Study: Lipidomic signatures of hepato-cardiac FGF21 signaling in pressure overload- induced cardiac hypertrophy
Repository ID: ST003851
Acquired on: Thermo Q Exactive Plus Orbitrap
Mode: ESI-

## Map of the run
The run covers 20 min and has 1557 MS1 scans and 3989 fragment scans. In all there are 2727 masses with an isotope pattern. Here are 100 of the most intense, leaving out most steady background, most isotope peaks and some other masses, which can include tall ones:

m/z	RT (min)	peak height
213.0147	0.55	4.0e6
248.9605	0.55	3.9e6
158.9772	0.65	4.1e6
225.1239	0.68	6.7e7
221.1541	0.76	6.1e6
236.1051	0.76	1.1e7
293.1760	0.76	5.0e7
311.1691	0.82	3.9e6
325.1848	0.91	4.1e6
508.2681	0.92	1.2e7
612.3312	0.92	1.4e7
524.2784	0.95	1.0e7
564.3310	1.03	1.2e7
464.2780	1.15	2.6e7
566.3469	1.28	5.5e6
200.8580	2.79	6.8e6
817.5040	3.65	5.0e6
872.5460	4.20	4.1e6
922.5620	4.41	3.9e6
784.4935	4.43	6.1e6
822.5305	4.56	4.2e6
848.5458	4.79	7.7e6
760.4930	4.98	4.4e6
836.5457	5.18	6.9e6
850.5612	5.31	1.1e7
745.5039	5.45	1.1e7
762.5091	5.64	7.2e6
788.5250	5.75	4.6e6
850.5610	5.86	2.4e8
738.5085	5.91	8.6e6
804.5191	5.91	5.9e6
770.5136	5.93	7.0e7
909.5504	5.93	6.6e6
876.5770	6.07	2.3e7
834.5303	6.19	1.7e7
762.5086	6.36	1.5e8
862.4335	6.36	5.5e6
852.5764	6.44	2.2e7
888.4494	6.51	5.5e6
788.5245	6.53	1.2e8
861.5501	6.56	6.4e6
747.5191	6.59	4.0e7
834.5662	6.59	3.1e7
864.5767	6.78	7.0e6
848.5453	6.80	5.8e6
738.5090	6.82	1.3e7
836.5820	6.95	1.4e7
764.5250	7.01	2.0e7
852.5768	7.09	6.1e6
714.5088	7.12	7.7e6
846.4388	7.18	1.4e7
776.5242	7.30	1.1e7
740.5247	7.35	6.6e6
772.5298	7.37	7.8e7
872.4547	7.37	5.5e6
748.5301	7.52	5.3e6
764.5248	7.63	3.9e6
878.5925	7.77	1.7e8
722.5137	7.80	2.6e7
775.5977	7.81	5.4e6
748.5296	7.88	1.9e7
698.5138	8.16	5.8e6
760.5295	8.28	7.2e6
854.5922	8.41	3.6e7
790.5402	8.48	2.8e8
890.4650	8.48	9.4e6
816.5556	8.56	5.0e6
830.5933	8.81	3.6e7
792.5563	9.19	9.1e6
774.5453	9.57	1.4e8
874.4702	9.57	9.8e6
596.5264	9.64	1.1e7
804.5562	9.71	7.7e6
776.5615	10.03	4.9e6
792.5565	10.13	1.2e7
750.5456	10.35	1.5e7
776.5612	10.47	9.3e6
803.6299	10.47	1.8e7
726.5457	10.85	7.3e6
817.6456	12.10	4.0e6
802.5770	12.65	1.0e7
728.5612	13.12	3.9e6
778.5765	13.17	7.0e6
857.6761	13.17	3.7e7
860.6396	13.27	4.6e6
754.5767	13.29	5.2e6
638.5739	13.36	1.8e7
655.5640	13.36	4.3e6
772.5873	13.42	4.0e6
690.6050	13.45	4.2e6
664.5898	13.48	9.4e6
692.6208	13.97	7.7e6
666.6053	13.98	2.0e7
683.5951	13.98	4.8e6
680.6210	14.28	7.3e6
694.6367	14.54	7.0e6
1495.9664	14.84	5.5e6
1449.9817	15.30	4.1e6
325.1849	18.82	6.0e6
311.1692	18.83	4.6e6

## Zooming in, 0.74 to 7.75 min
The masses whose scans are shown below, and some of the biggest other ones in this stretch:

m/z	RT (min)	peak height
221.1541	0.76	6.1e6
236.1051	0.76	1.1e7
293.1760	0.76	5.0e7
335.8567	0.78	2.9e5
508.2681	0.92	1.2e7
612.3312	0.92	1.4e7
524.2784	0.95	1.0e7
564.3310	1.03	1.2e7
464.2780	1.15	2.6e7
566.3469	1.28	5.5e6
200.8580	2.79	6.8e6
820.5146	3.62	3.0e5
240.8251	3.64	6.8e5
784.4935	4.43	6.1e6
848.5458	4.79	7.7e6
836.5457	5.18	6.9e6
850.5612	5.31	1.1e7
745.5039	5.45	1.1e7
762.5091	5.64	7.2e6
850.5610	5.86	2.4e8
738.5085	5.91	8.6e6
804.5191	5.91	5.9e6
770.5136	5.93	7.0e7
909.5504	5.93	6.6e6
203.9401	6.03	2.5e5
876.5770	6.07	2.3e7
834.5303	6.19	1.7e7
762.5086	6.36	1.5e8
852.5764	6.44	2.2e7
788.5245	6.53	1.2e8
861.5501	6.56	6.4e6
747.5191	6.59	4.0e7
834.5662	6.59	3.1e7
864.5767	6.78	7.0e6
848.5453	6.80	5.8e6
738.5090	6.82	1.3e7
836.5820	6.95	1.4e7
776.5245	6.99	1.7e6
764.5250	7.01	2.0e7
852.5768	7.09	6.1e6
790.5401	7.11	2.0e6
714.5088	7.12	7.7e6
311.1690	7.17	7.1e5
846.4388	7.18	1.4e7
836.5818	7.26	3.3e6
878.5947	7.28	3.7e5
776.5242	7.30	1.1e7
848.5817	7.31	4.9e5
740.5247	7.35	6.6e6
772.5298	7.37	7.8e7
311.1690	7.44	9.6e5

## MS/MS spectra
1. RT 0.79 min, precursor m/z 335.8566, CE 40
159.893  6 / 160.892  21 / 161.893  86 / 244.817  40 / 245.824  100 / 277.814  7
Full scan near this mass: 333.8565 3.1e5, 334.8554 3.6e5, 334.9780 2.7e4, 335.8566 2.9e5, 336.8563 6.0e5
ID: Reads as inorganic or metal-containing ion. Confidence 0.80.

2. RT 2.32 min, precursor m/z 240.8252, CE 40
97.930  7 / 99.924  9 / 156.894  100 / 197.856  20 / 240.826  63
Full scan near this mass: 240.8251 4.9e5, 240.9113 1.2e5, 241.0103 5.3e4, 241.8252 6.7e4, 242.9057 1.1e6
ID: Reads as inorganic or metal-containing ion. Confidence 0.80.

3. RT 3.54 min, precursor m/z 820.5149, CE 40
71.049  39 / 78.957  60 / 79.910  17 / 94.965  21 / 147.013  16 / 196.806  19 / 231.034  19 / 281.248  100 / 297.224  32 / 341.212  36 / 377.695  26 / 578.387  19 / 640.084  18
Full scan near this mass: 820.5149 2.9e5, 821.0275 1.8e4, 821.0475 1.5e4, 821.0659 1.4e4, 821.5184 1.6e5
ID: Ion formula probably C45H75NO10P-. A better scan would help confirm this. Some main peaks are unassigned, so the spectrum may be mixed.

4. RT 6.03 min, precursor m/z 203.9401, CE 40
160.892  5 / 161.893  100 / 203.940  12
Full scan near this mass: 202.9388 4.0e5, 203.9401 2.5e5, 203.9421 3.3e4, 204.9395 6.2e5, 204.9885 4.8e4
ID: Reads as inorganic or metal-containing ion. Confidence 0.80.

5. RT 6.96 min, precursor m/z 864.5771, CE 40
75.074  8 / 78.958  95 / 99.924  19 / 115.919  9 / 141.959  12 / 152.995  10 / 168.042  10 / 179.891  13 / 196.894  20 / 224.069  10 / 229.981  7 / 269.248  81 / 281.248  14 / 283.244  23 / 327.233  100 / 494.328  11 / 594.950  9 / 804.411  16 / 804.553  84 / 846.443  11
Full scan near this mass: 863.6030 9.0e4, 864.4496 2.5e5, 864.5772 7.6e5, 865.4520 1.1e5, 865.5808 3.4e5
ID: PC 17:0_22:6, C47H82NO8P, [M+HCOO]-; phosphatidylcholine by its class-specific fragments.
Peak assignments: 804.553 C46H79NO8P- (loss of C2H4O2); 494.328 C31H44NO4-; 327.233 C22H31O2-; 283.244 C21H31-; 281.248 C18H33O2-; 269.248 C17H33O2-; 224.069 C7H15NO5P-; 152.995 C3H6O5P-

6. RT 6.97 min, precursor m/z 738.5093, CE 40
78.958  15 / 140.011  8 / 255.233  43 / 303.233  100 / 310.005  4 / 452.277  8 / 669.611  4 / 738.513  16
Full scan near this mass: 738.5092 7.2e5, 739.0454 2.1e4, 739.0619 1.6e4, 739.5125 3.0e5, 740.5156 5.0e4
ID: Lipid: PE 16:0_20:4 (C41H74NO8P, [M-H]-).
Peak assignments: 738.513 C41H73NO8P- precursor; 452.277 C21H43NO7P-; 303.233 C20H31O2-; 255.233 C16H31O2-; 140.011 C2H7NO4P-

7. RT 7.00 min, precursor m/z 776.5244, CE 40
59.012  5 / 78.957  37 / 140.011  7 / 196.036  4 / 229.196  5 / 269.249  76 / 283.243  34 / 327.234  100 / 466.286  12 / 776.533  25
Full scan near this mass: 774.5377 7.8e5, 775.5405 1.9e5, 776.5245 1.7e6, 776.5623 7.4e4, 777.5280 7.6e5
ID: Fragments are those of a phosphatidylethanolamine. Mass fits PE 17:0_22:6, C44H76NO8P, as [M-H]-. Chain lengths come from the fragments; sn-positions and double-bond positions are open.
Peak assignments: 466.286 C26H43O5P-•; 327.234 C22H31O2-; 283.243 C21H31-; 269.249 C17H33O2-; 229.196 C17H25-; 140.011 C2H7NO4P-

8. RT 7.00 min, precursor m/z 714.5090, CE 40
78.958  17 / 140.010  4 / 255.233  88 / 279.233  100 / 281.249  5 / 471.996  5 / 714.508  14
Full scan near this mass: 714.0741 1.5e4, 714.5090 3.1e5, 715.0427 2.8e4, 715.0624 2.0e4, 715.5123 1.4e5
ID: Likely formula C39H74NO8P ([M-H]-, ion C39H73NO8P-). Confidence 0.99.
Peak assignments: 714.508 C39H73NO8P- precursor; 279.233 C18H31O2-; 255.233 C16H31O2-

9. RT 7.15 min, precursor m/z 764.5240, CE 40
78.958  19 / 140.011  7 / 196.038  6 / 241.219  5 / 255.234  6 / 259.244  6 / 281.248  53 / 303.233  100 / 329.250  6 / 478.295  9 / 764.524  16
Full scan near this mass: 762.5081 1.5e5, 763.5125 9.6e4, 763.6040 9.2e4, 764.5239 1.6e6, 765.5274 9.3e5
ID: The fragments point to phosphatidylethanolamine: PE 18:1_20:4, C43H76NO8P, [M-H]-. Double-bond positions are not determined.
Peak assignments: 764.524 C43H75NO8P- precursor; 478.295 C23H45NO7P-; 303.233 C20H31O2-; 281.248 C18H33O2-; 196.038 C5H11NO5P-; 140.011 C2H7NO4P-

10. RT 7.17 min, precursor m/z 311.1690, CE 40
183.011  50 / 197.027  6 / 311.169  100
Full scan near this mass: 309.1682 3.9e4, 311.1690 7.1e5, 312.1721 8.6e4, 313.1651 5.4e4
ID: Likely formula C17H28O3S ([M-H]-, ion C17H27O3S-). Confidence 0.99.
Peak assignments: 311.169 C17H27O3S- precursor; 197.027 C9H9O3S-; 183.011 C8H7O3S-
Candidates for C17H28O3S [M-H]-, with the chance of each: 4-undecan-3-ylbenzenesulfonic acid, CCCCCCCCC(CC)c1ccc(S(=O)(=O)O)cc1 (0.13); 4-undecan-6-ylbenzenesulfonic acid, CCCCCC(CCCCC)c1ccc(S(=O)(=O)O)cc1 (0.11); C11-LAS, CCCCCCC(CCCC)c1ccc(S(=O)(=O)O)cc1 (0.07); 4-undecan-2-ylbenzenesulfonic acid, CCCCCCCCCC(C)c1ccc(S(=O)(=O)O)cc1 (0.07); other (0.62)

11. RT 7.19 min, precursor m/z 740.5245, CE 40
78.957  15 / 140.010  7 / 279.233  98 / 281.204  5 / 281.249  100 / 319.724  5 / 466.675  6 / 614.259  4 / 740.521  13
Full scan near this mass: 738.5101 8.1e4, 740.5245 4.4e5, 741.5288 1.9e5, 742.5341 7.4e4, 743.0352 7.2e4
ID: Fragments are those of a phosphatidylethanolamine. Mass fits PE 18:1_18:2, C41H76NO8P, as [M-H]-. Double-bond positions are not determined.
Peak assignments: 740.521 C41H75NO8P- precursor; 281.249 C18H33O2-; 279.233 C18H31O2-

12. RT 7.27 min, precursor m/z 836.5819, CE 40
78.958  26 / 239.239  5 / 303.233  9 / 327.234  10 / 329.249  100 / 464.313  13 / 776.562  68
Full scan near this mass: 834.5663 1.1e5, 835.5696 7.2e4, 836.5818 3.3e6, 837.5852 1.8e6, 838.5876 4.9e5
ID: Likely formula C46H82NO7P ([M+HCOO]-, ion C47H83NO9P-). Confidence 0.98.
Peak assignments: 464.313 C23H47NO6P-; 329.249 C22H33O2-; 303.233 C20H31O2-

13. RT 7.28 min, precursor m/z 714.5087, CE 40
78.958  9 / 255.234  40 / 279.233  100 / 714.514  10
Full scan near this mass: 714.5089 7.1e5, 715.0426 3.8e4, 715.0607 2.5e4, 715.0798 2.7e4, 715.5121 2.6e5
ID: Lipid: PE 16:0_18:2 (C39H74NO8P, [M-H]-).
Peak assignments: 714.514 C39H73NO8P- precursor; 279.233 C18H31O2-; 255.234 C16H31O2-

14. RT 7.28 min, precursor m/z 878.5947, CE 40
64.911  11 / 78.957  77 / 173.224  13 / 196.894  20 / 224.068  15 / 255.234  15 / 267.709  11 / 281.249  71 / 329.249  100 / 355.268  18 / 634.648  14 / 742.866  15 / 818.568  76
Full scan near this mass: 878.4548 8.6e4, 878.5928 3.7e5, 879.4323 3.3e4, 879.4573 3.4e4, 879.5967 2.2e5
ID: [M+HCOO]- of PC 18:1_22:5, C48H84NO8P (rule-based lipid annotation). Double-bond positions are not determined.
Peak assignments: 818.568 C47H81NO8P- (loss of C2H4O2); 329.249 C22H33O2-; 281.249 C18H33O2-; 224.068 C11H12O5-•

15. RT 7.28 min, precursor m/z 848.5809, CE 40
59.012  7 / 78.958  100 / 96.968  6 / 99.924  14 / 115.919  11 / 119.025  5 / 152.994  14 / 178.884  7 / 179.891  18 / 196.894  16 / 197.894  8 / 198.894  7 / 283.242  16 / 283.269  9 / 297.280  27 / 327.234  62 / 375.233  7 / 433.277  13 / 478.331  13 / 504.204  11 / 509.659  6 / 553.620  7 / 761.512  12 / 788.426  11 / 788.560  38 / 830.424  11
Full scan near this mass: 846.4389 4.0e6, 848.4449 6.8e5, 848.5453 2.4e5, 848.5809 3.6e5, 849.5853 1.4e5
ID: Ion formula C48H83NO9P-; adduct and structure open. A better scan would help confirm this. The spectrum may be mixed.

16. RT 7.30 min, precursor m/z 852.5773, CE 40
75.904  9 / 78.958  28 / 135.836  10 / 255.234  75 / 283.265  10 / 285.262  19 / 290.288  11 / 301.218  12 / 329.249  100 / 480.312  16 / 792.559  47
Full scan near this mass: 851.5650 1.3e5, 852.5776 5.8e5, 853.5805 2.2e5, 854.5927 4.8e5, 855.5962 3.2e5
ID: Likely formula C46H82NO8P ([M+HCOO]-, ion C47H83NO10P-). Confidence 0.97.
Peak assignments: 329.249 C22H33O2-; 283.265 C18H35O2-; 255.234 C16H31O2-

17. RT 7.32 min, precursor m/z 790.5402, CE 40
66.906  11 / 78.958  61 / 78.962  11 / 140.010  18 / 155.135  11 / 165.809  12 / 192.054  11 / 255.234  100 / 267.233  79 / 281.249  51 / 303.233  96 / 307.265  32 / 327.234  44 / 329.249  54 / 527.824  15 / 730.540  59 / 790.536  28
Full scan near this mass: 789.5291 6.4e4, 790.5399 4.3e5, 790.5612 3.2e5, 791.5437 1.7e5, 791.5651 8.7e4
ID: Level 3: PE 40:6 | C45H78NO8P | [M-H]-. Only the total of carbons and double bonds is known.
Peak assignments: 790.536 C45H77NO8P- precursor; 329.249 C22H33O2-; 307.265 C20H35O2-; 303.233 C20H31O2-; 281.249 C18H33O2-; 267.233 C17H31O2-; 255.234 C16H31O2-

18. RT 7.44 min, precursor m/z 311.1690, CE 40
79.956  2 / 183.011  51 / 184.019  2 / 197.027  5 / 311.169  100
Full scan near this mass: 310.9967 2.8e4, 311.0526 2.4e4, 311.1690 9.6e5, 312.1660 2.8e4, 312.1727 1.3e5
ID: Likely formula C17H28O3S ([M-H]-, ion C17H27O3S-). Confidence 0.99.
Peak assignments: 311.169 C17H27O3S- precursor; 197.027 C9H9O3S-; 183.011 C8H7O3S-
Candidates for C17H28O3S [M-H]-, with the chance of each: 4-undecan-3-ylbenzenesulfonic acid, CCCCCCCCC(CC)c1ccc(S(=O)(=O)O)cc1 (0.13); 4-undecan-6-ylbenzenesulfonic acid, CCCCCC(CCCCC)c1ccc(S(=O)(=O)O)cc1 (0.11); C11-LAS, CCCCCCC(CCCC)c1ccc(S(=O)(=O)O)cc1 (0.07); 4-undecan-2-ylbenzenesulfonic acid, CCCCCCCCCC(C)c1ccc(S(=O)(=O)O)cc1 (0.07); other (0.62)

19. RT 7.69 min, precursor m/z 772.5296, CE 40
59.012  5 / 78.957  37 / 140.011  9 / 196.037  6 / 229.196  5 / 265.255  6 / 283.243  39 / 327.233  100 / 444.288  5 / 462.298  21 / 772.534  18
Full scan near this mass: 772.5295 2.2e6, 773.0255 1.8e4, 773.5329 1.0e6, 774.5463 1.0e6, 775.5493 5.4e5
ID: Likely formula C45H76NO7P ([M-H]-, ion C45H75NO7P-). Confidence 1.00.
Peak assignments: 772.534 C45H75NO7P- precursor; 462.298 C23H45NO6P-; 444.288 C23H43NO5P-; 327.233 C22H31O2-; 283.243 C21H31-; 229.196 C17H25-; 196.037 C5H11NO5P-

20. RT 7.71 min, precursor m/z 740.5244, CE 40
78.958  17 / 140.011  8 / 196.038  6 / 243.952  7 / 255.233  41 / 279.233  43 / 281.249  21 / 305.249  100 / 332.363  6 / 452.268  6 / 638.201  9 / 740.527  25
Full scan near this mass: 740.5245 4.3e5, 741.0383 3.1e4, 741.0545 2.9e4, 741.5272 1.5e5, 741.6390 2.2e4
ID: Level 3: PE 36:3 | C41H76NO8P | [M-H]-.
Peak assignments: 740.527 C41H75NO8P- precursor; 305.249 C20H33O2-; 281.249 C18H33O2-; 279.233 C18H31O2-; 255.233 C16H31O2-; 196.038 C5H11NO5P-; 140.011 C2H7NO4P-

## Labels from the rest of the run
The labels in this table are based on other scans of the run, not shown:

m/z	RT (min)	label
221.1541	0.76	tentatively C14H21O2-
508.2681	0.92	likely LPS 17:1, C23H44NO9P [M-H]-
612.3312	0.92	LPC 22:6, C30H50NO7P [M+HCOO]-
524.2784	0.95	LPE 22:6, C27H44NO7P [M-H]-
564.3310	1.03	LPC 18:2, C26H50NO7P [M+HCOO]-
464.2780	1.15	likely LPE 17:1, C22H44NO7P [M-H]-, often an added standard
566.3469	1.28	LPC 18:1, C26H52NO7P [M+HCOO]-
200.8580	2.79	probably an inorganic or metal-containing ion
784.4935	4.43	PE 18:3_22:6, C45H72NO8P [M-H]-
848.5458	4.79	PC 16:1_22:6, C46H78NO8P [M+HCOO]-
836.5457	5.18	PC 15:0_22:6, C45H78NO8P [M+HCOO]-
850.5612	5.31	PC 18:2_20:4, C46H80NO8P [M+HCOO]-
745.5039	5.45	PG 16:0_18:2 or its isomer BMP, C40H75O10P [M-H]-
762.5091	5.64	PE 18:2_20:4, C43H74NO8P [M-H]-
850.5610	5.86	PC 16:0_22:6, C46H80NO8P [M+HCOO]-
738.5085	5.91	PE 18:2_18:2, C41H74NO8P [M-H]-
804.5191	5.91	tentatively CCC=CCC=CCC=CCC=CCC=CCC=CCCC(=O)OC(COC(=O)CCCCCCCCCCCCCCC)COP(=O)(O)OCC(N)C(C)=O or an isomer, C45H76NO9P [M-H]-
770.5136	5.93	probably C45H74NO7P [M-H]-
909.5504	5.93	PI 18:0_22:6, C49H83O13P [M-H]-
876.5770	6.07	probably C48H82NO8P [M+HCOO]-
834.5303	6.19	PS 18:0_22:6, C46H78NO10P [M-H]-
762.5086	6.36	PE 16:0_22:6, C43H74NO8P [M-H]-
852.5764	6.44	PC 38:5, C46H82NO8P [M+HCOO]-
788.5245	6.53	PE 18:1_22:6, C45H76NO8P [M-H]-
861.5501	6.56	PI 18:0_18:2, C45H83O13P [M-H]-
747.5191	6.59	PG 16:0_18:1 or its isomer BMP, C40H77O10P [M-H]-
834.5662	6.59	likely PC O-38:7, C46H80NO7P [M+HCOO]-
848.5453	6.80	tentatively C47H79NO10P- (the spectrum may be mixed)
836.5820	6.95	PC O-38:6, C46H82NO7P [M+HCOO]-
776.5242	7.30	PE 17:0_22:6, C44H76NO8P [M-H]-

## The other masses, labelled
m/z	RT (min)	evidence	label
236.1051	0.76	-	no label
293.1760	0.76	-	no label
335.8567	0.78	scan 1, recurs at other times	probably an inorganic or metal-containing ion (perhaps background, or a peak's tail)
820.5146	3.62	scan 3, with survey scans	probably an isotope peak of 817.5040, and not the ion that its scan alone suggests
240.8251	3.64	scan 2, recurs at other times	probably an inorganic or metal-containing ion (perhaps background, or a peak's tail)
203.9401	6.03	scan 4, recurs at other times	probably an inorganic or metal-containing ion (perhaps background, or a peak's tail)
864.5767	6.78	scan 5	PC 17:0_22:6, C47H82NO8P [M+HCOO]-
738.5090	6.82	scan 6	PE 16:0_20:4, C41H74NO8P [M-H]-
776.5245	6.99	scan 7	PE 17:0_22:6, C44H76NO8P [M-H]-
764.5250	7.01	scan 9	PE 18:1_20:4, C43H76NO8P [M-H]-
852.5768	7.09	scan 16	probably C46H82NO8P [M+HCOO]-
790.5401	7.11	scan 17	PE 40:6, C45H78NO8P [M-H]-
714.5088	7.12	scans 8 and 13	PE 16:0_18:2, C39H74NO8P [M-H]-
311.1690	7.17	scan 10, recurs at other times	probably C17H28O3S [M-H]- (perhaps background, or a peak's tail)
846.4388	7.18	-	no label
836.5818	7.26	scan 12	probably C46H82NO7P [M+HCOO]-
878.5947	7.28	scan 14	PC 18:1_22:5, C48H84NO8P [M+HCOO]-
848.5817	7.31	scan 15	probably C48H83NO9P- (the spectrum may be mixed)
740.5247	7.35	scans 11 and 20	PE 18:1_18:2, C41H76NO8P [M-H]-
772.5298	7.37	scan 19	probably C45H76NO7P [M-H]-
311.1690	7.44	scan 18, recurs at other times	probably C17H28O3S [M-H]- (perhaps background, or a peak's tail)